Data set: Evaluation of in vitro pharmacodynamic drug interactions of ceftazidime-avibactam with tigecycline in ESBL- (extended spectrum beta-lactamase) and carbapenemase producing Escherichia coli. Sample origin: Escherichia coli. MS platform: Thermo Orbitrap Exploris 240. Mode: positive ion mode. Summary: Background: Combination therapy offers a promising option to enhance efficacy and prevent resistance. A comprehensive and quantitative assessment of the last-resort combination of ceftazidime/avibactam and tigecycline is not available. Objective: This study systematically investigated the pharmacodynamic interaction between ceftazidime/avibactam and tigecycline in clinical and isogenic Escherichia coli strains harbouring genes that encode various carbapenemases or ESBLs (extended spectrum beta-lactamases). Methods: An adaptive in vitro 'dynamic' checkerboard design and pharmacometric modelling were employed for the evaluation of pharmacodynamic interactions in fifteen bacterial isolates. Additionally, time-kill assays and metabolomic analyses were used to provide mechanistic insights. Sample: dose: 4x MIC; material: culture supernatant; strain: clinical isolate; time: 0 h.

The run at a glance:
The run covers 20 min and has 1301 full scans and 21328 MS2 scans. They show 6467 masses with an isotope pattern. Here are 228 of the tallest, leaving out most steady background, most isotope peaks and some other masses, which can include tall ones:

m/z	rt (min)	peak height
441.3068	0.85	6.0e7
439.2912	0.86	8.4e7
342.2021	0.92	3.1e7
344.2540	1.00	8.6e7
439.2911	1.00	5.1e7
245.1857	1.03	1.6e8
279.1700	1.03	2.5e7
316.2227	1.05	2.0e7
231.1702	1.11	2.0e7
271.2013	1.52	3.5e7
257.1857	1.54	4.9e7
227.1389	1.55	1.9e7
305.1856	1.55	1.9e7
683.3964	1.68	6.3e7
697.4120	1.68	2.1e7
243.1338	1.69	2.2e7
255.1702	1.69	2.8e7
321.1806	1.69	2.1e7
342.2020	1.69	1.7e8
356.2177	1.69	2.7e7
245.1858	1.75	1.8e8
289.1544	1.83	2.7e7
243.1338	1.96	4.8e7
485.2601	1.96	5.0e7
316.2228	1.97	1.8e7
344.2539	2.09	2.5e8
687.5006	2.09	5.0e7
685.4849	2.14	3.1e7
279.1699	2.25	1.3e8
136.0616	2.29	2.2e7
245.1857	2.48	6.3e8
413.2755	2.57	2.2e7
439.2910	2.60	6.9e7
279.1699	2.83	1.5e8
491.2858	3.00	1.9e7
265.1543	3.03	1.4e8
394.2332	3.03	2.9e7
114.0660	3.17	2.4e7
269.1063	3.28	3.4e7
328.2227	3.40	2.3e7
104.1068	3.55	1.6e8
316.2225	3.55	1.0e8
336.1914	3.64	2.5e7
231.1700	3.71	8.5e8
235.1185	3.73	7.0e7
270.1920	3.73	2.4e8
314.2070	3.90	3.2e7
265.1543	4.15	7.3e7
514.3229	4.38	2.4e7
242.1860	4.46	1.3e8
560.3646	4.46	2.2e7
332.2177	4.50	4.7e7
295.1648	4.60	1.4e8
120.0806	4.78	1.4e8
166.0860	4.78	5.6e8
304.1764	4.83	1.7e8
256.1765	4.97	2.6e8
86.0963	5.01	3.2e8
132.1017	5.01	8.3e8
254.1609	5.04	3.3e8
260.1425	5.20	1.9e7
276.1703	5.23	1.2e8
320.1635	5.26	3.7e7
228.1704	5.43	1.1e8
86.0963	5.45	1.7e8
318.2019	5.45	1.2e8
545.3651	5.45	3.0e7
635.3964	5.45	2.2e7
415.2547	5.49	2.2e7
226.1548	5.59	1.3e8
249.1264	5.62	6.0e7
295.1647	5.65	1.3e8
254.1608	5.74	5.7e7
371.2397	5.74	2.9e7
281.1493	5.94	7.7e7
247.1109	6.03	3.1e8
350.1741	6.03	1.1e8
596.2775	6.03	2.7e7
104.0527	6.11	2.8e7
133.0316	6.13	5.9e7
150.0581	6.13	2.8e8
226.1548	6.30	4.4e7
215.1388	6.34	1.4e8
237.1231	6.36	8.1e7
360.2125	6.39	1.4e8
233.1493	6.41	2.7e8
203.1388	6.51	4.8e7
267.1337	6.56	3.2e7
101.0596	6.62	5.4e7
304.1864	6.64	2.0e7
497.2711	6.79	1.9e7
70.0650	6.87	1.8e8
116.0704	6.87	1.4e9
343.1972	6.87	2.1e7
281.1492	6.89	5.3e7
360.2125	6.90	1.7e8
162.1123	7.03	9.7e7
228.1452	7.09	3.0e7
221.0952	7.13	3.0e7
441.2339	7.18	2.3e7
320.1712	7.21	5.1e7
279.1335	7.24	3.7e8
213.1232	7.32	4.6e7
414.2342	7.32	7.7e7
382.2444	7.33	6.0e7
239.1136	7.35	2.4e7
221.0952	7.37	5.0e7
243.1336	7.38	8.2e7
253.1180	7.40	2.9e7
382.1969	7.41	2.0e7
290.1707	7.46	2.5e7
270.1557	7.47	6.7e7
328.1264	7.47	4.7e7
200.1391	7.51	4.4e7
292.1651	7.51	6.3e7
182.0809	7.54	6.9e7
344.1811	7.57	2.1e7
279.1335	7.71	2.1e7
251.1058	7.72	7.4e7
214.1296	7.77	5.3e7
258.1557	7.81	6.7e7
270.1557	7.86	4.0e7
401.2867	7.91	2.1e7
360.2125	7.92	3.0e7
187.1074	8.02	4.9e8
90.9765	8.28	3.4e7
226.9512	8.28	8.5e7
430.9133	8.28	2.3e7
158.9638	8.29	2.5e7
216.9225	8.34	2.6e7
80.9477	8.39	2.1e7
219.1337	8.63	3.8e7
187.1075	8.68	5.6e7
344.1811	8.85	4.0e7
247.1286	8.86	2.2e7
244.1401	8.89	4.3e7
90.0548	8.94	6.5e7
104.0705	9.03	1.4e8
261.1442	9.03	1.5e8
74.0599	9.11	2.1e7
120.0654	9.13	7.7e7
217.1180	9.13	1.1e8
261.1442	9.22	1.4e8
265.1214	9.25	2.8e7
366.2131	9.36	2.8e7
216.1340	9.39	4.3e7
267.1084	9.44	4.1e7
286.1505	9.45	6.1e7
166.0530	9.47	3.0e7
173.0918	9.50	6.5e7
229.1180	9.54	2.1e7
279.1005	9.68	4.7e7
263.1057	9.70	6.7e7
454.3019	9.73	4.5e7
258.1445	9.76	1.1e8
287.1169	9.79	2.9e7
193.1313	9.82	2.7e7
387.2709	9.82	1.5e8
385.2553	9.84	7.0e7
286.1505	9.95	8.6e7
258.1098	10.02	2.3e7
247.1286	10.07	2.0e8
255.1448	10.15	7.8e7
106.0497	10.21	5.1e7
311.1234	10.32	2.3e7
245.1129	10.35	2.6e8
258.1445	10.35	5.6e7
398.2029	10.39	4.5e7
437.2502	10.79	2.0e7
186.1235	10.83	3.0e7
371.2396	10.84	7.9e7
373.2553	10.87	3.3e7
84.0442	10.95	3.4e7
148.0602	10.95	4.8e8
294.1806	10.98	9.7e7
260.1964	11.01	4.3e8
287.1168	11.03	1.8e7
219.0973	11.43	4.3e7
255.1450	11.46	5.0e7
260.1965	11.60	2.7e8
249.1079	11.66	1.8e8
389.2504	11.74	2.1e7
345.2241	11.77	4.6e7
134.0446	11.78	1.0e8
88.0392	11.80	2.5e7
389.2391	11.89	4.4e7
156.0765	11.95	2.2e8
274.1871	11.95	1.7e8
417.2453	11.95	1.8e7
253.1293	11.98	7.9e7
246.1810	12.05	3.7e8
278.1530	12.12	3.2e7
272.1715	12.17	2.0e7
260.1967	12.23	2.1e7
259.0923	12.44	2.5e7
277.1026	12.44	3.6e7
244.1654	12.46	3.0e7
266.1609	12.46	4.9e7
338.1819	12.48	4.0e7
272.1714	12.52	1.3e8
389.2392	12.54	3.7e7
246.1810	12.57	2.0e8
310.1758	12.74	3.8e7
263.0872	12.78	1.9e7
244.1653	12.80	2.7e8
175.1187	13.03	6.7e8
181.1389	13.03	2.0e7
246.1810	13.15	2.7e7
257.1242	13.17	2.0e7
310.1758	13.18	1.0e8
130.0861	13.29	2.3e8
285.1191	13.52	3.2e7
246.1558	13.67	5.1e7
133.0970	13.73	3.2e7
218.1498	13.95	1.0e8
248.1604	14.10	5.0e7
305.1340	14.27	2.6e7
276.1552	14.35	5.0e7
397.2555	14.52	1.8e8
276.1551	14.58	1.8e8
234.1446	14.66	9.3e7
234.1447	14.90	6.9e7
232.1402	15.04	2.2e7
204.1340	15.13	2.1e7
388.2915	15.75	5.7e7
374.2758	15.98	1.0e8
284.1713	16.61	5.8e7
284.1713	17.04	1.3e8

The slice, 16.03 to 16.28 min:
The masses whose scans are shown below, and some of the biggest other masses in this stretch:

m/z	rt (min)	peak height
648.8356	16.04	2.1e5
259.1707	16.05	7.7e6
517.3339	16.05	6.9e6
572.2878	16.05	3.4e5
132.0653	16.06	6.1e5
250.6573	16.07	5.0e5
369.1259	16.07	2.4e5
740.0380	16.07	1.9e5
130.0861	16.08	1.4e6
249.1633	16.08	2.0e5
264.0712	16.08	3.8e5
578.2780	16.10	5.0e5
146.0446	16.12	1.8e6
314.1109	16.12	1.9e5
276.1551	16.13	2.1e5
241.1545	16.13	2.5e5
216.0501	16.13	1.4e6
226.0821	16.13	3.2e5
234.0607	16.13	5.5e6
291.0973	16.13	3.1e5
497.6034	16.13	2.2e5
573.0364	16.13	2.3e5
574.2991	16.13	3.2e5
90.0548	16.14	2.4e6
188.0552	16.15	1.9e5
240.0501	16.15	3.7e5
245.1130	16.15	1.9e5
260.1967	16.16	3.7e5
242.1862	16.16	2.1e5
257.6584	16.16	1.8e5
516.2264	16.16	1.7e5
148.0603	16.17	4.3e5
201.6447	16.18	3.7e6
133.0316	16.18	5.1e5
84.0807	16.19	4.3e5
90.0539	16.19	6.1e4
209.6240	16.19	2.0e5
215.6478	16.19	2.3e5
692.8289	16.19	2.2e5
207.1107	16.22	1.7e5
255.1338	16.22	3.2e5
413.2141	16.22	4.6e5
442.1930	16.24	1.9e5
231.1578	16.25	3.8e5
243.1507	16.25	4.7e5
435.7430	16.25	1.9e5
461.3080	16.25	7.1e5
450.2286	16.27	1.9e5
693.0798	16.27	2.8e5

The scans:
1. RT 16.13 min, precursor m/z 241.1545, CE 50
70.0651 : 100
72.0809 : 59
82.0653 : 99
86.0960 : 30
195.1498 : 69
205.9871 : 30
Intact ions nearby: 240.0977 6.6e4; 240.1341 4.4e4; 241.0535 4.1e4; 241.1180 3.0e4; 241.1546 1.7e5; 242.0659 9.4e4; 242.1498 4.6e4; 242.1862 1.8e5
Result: C12H21N2O3+; most likely C12H20N2O3 as [M+H]+. No structure assigned. Estimated probability 0.82. Class: Carboxylic acids and derivatives.
Peak formulas, by exact mass:
  70.0651 C4H8N+
  72.0809 C4H10N+
  82.0653 C5H8N+
  86.0960 C5H12N+
  195.1498 C11H19N2O+ (CH2O2 lost)
Candidates for C12H20N2O3 [M+H]+, with the chance of each:
  CCC(C)C(NC(=O)C1=NCCCC1)C(=O)O (in silico) (0.11)
  CC(C)CC(NC(=O)C1=NCCCC1)C(=O)O (in silico) (0.03)
  not listed (0.86)

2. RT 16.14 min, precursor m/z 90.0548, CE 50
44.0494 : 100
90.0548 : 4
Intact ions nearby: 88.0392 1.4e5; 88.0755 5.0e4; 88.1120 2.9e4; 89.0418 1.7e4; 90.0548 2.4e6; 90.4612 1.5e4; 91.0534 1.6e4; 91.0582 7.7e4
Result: Tentatively Alanine, CC(N)C(=O)O (C3H7NO2, [M+H]+). Estimated probability 0.51. Class: Carboxylic acids and derivatives.
Peak formulas, by exact mass:
  44.0494 C2H6N+ (CH2O2 lost)
  90.0548 precursor
Candidates for C3H7NO2 [M+H]+, with the chance of each:
  Alanine, CC(N)C(=O)O (0.51)
  Sarcosine, CNCC(=O)O (0.13)
  not listed (0.36)

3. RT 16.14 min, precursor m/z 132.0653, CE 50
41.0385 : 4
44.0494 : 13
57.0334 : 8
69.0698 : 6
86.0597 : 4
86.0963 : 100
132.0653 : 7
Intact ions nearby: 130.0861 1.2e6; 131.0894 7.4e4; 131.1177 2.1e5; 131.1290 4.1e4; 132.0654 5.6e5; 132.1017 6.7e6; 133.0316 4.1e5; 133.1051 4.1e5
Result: Composition C5H10NO3+; not identified further. Much of the strong signal is not assigned to this ion. The spectrum may be mixed.

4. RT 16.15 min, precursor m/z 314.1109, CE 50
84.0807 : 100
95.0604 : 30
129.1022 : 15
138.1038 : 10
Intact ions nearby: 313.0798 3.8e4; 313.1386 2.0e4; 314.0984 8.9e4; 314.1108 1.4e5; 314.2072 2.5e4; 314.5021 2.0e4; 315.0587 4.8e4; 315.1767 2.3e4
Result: C11H21KN3O5+; most likely C11H21N3O5 as [M+K]+. No structure assigned. Estimated probability 0.93. Class: Carboxylic acids and derivatives. This ion alone may not settle the call.
Peak formulas, by exact mass:
  84.0807 C5H10N+
  95.0604 C5H7N2+
  129.1022 C6H13N2O+

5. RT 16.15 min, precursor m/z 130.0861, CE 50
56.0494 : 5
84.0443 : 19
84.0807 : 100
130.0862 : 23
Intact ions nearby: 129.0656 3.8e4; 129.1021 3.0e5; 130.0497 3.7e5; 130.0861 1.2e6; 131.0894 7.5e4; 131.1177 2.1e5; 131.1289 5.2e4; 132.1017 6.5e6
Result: Tentatively Pipecolic acid, O=C(O)C1CCCCN1 (C6H11NO2, [M+H]+). Estimated probability 0.70. Class: Carboxylic acids and derivatives.
Peak formulas, by exact mass:
  56.0494 C3H6N+ (C3H6O2 lost)
  84.0443 C4H6NO+ (C2H6O lost)
  84.0807 C5H10N+ (CH2O2 lost)
  130.0862 precursor
Candidates for C6H11NO2 [M+H]+, with the chance of each:
  Pipecolic acid, O=C(O)C1CCCCN1 (0.70)
  not listed (0.30)

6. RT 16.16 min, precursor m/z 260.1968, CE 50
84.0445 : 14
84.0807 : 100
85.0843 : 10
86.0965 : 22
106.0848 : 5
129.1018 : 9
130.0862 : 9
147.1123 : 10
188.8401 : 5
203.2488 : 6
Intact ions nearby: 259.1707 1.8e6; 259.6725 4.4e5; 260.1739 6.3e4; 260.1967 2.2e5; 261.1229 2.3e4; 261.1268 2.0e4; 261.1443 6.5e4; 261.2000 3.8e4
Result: Tentatively H-Lys-Leu-OH, CC(C)CC(NC(=O)C(N)CCCCN)C(=O)O or a related isomer (C12H25N3O3, [M+H]+). Estimated probability 0.55.
Peak formulas, by exact mass:
  84.0445 C4H6NO+
  84.0807 C5H10N+
  86.0965 C5H12N+
  129.1018 C6H13N2O+
  130.0862 C6H12NO2+
  147.1123 C6H15N2O2+

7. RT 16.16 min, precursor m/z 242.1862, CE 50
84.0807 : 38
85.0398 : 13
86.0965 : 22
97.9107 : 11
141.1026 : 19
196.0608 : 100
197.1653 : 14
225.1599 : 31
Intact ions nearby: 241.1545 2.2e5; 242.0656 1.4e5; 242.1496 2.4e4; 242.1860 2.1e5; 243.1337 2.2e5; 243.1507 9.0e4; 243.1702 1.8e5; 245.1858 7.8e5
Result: Composition C12H24N3O2+; not identified further. A better scan would help confirm this. Estimated probability 0.91.
Peak formulas, by exact mass:
  84.0807 C5H10N+
  85.0398 C3H5N2O+
  86.0965 C5H12N+
  141.1026 C7H13N2O+
  197.1653 C11H21N2O+ (CH3NO lost)
  225.1599 C12H21N2O2+ (NH3 lost)

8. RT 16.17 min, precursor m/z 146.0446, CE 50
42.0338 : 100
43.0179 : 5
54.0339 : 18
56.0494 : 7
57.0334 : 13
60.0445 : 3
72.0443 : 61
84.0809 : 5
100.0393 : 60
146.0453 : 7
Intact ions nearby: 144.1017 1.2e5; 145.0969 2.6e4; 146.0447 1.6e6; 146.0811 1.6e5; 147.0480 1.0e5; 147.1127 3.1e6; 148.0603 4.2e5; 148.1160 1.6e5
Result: Composition C5H8NO4+; not identified further. Estimated probability 1.00. Class: Carboxylic acids and derivatives.
Peak formulas, by exact mass:
  42.0338 C2H4N+
  43.0179 C2H3O+
  54.0339 C3H4N+ (C2H4O4 lost)
  56.0494 C3H6N+ (C2H2O4 lost)
  57.0334 C3H5O+ (C2H3NO3 lost)
  72.0443 C3H6NO+ (C2H2O3 lost)
  100.0393 C4H6NO2+ (CH2O2 lost)
  146.0453 precursor

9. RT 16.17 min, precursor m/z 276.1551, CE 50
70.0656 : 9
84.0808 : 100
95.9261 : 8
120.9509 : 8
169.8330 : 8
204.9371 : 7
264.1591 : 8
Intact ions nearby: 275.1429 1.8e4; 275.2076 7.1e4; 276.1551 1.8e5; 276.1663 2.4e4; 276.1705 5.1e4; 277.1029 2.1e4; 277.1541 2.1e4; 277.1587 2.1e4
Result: C11H22N3O5+; most likely C11H21N3O5 as [M+H]+. No structure assigned. Estimated probability 0.93. Class: Carboxylic acids and derivatives. A better scan would help confirm this.
Peak formulas, by exact mass:
  70.0656 C4H8N+
  84.0808 C5H10N+
Candidates for C11H21N3O5 [M+H]+, with the chance of each:
  lysylglutamic acid, NCCCCC(N)C(=O)NC(CCC(=O)O)C(=O)O (0.48)
  gamma-Glutamyllysine, NCCCCC(NC(=O)CCC(N)C(=O)O)C(=O)O (0.03)
  not listed (0.49)

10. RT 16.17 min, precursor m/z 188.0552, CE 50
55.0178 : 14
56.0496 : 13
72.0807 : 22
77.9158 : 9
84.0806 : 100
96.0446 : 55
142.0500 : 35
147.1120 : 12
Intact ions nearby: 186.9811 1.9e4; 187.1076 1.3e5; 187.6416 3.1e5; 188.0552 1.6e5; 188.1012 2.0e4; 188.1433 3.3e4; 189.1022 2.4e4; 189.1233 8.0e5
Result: Composition C7H10NO5+; not identified further. Estimated probability 0.98.
Peak formulas, by exact mass:
  55.0178 C3H3O+
  56.0496 C3H6N+
  72.0807 C4H10N+
  96.0446 C5H6NO+ (C2H4O4 lost)
  142.0500 C6H8NO3+ (CH2O2 lost)

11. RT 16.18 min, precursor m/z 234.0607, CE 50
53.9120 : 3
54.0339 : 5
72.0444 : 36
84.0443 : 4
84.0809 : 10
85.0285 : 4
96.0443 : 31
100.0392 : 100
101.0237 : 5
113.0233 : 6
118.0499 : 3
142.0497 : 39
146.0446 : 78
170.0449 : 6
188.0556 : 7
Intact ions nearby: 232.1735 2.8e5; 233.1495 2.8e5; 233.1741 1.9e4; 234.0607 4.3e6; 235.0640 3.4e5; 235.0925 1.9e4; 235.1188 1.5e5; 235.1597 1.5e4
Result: C8H12NO7+; most likely C8H11NO7 as [M+H]+. No structure assigned. Estimated probability 0.97. Class: Carboxylic acids and derivatives.
Peak formulas, by exact mass:
  54.0339 C3H4N+
  72.0444 C3H6NO+
  84.0809 C5H10N+
  85.0285 C4H5O2+
  96.0443 C5H6NO+
  100.0392 C4H6NO2+
  101.0237 C4H5O3+
  113.0233 C5H5O3+
  142.0497 C6H8NO3+ (C2H4O4 lost)
  146.0446 C5H8NO4+ (C3H4O3 lost)
  170.0449 C7H8NO4+ (CH2O2 + H2O lost)
  188.0556 C7H10NO5+ (CH2O2 lost)

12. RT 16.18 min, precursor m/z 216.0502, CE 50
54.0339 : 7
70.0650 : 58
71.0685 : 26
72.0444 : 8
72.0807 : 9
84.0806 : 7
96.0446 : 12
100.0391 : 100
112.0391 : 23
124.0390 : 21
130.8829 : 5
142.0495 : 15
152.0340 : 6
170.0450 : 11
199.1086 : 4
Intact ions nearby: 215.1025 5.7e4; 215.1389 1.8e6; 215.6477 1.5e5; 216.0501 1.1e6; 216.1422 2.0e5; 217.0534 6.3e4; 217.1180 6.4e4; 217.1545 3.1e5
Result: Composition C8H10NO6+; not identified further. Estimated probability 1.00. Class: Carboxylic acids and derivatives.
Peak formulas, by exact mass:
  54.0339 C3H4N+
  70.0650 C4H8N+
  72.0444 C3H6NO+
  84.0806 C5H10N+
  96.0446 C5H6NO+
  100.0391 C4H6NO2+
  112.0391 C5H6NO2+
  124.0390 C6H6NO2+ (C2H4O4 lost)
  142.0495 C6H8NO3+ (C2H2O3 lost)
  152.0340 C7H6NO3+ (CH2O2 + H2O lost)
  170.0450 C7H8NO4+ (CH2O2 lost)
Candidates for C8H9NO6 [M+H]+, with the chance of each:
  2-(2,5-dihydroxypyrrol-1-yl)butanedioic acid, O=C(O)CC(C(=O)O)n1c(O)ccc1O (0.45)
  not listed (0.55)

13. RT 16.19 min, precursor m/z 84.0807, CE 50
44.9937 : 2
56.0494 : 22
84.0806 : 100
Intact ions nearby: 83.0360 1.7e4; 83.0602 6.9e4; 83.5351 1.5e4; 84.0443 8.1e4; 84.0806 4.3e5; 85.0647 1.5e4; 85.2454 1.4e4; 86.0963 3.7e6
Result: C5H10N+; most likely C5H9N as [M+H]+. No structure assigned. A better scan would help confirm this. Estimated probability 0.82.
Peak formulas, by exact mass:
  56.0494 C3H6N+ (C2H4 lost)
  84.0806 precursor
Candidates, with the chance of each:
  Pentanenitrile, CCCCC#N as [M+H]+ (0.17)
  Prolinol, OCC1CCCN1 as [M+H-H2O]+ (0.03)
  not listed (0.80)

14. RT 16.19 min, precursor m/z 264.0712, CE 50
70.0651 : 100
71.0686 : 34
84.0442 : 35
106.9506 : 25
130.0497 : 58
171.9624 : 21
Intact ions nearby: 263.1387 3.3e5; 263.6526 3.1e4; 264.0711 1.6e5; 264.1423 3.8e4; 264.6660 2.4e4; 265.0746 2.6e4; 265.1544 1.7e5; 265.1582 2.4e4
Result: C9H14NO8+; most likely C9H13NO8 as [M+H]+. No structure assigned. Estimated probability 0.78. Class: Carboxylic acids and derivatives. A better scan would help confirm this.
Peak formulas, by exact mass:
  70.0651 C4H8N+
  84.0442 C4H6NO+
  130.0497 C5H8NO3+

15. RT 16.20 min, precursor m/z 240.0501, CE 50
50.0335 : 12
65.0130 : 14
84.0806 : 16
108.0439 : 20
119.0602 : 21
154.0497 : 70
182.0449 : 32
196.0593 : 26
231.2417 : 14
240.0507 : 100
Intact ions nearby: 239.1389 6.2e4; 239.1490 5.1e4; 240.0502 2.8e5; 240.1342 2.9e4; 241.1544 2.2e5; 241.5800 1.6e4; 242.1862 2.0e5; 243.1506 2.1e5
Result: C10H10NO6+; most likely C10H9NO6 as [M+H]+. No structure assigned. Estimated probability 0.72.
Peak formulas, by exact mass:
  108.0439 C6H6NO+
  154.0497 C7H8NO3+ (C3H2O3 lost)
  182.0449 C8H8NO4+ (C2H2O2 lost)
  196.0593 C9H10NO4+ (CO2 lost)
  240.0507 precursor

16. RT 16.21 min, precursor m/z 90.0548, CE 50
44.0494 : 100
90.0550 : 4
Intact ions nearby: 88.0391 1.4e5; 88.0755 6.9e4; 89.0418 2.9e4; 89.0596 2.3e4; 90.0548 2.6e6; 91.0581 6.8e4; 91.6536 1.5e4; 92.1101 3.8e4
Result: Tentatively Alanine, CC(N)C(=O)O (C3H7NO2, [M+H]+). Estimated probability 0.51. Class: Carboxylic acids and derivatives.
Peak formulas, by exact mass:
  44.0494 C2H6N+ (CH2O2 lost)
  90.0550 precursor
Candidates for C3H7NO2 [M+H]+, with the chance of each:
  Alanine, CC(N)C(=O)O (0.51)
  Sarcosine, CNCC(=O)O (0.13)
  not listed (0.36)

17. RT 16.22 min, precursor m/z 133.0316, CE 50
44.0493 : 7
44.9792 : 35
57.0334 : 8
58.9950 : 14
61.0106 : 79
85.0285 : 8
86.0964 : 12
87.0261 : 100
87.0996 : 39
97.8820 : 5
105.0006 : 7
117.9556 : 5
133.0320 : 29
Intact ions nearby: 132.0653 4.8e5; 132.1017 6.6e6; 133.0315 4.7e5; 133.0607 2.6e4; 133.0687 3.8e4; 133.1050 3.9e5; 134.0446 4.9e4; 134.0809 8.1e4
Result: Losses from the precursor: CH2O2 to 87.0261. Small ions: 85.0285 C4H5O2+, 57.0334 C3H5O+. The spectrum may be mixed.

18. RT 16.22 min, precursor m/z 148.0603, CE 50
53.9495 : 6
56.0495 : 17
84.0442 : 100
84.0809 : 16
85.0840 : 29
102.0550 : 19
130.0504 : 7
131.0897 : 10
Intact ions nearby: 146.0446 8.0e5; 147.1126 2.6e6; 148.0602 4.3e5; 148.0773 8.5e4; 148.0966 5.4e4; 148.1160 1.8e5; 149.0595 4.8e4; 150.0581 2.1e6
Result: Likely glutamic acid, NC(CCC(=O)O)C(=O)O or a close isomer (C5H9NO4, [M+H]+). Estimated probability 0.71. Class: Carboxylic acids and derivatives.
Peak formulas, by exact mass:
  56.0495 C3H6N+ (C2H4O4 lost)
  84.0442 C4H6NO+ (CH2O2 + H2O lost)
  102.0550 C4H8NO2+ (CH2O2 lost)
  130.0504 C5H8NO3+ (H2O lost)
Candidates for C5H9NO4 [M+H]+, with the chance of each:
  glutamic acid, NC(CCC(=O)O)C(=O)O (0.44)
  not listed (0.56)

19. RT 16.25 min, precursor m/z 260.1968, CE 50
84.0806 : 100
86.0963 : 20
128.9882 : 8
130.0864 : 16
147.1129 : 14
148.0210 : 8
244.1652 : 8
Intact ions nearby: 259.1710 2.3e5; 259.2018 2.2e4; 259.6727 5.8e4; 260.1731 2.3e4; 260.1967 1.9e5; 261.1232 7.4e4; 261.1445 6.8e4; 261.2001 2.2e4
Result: Tentatively H-Lys-Leu-OH, CC(C)CC(NC(=O)C(N)CCCCN)C(=O)O or a related isomer (C12H25N3O3, [M+H]+). Estimated probability 0.55. Class: Carboxylic acids and derivatives.
Peak formulas, by exact mass:
  84.0806 C5H10N+
  86.0963 C5H12N+
  130.0864 C6H12NO2+
  147.1129 C6H15N2O2+
  244.1652 C11H22N3O3+ (CH4 lost)

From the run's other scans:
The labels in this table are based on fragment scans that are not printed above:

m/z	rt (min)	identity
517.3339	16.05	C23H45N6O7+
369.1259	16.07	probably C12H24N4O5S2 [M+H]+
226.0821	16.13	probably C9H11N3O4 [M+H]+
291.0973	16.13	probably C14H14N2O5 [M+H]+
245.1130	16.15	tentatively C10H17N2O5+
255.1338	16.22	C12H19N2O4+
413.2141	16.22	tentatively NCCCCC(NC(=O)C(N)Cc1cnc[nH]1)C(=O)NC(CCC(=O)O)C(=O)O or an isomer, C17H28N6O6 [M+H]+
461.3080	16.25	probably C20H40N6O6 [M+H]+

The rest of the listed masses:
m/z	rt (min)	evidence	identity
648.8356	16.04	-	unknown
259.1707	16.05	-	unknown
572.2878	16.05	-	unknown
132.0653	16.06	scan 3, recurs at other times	probably C5H10NO3+ (the spectrum may be mixed) (perhaps background, or a peak's tail)
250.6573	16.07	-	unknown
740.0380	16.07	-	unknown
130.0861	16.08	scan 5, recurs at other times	tentatively Pipecolic acid, C6H11NO2 [M+H]+ (perhaps background, or a peak's tail)
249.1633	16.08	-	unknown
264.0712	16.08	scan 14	probably C9H13NO8 [M+H]+
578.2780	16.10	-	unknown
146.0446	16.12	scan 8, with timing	C5H8NO4+, probably an in-source fragment of the molecule that gives 234.0607 (C8H11NO7)
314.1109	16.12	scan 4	probably C11H21N3O5 [M+K]+
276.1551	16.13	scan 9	probably C11H21N3O5 [M+H]+
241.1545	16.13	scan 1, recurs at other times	probably C12H20N2O3 [M+H]+ (perhaps background, or a peak's tail)
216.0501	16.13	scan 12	C8H10NO6+
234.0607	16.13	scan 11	probably C8H11NO7 [M+H]+
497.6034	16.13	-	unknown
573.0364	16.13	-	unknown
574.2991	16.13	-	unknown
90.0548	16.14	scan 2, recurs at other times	tentatively Alanine, C3H7NO2 [M+H]+ (perhaps background, or a peak's tail)
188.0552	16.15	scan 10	C7H10NO5+
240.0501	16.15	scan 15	probably C10H9NO6 [M+H]+
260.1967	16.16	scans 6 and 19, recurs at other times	tentatively H-Lys-Leu-OH or an isomer, C12H25N3O3 [M+H]+ (perhaps background, or a peak's tail)
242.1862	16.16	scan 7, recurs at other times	probably C12H24N3O2+ (perhaps background, or a peak's tail)
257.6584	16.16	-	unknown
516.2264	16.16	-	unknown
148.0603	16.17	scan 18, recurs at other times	likely glutamic acid or an isomer, C5H9NO4 [M+H]+ (perhaps background, or a peak's tail)
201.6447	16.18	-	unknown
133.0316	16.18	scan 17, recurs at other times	unknown (perhaps background, or a peak's tail)
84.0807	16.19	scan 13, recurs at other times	probably C5H9N [M+H]+ (perhaps background, or a peak's tail)
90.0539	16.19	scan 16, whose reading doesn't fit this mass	unknown
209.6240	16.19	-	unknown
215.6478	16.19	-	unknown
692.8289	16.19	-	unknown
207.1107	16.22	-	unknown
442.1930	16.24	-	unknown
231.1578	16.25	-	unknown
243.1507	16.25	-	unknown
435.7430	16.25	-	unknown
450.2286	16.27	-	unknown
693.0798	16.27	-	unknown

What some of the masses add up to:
- At 16.13 min, 2 masses probably come from one molecule, C8H11NO7: 234.0607 [M+H]+ and 146.0446 fragment.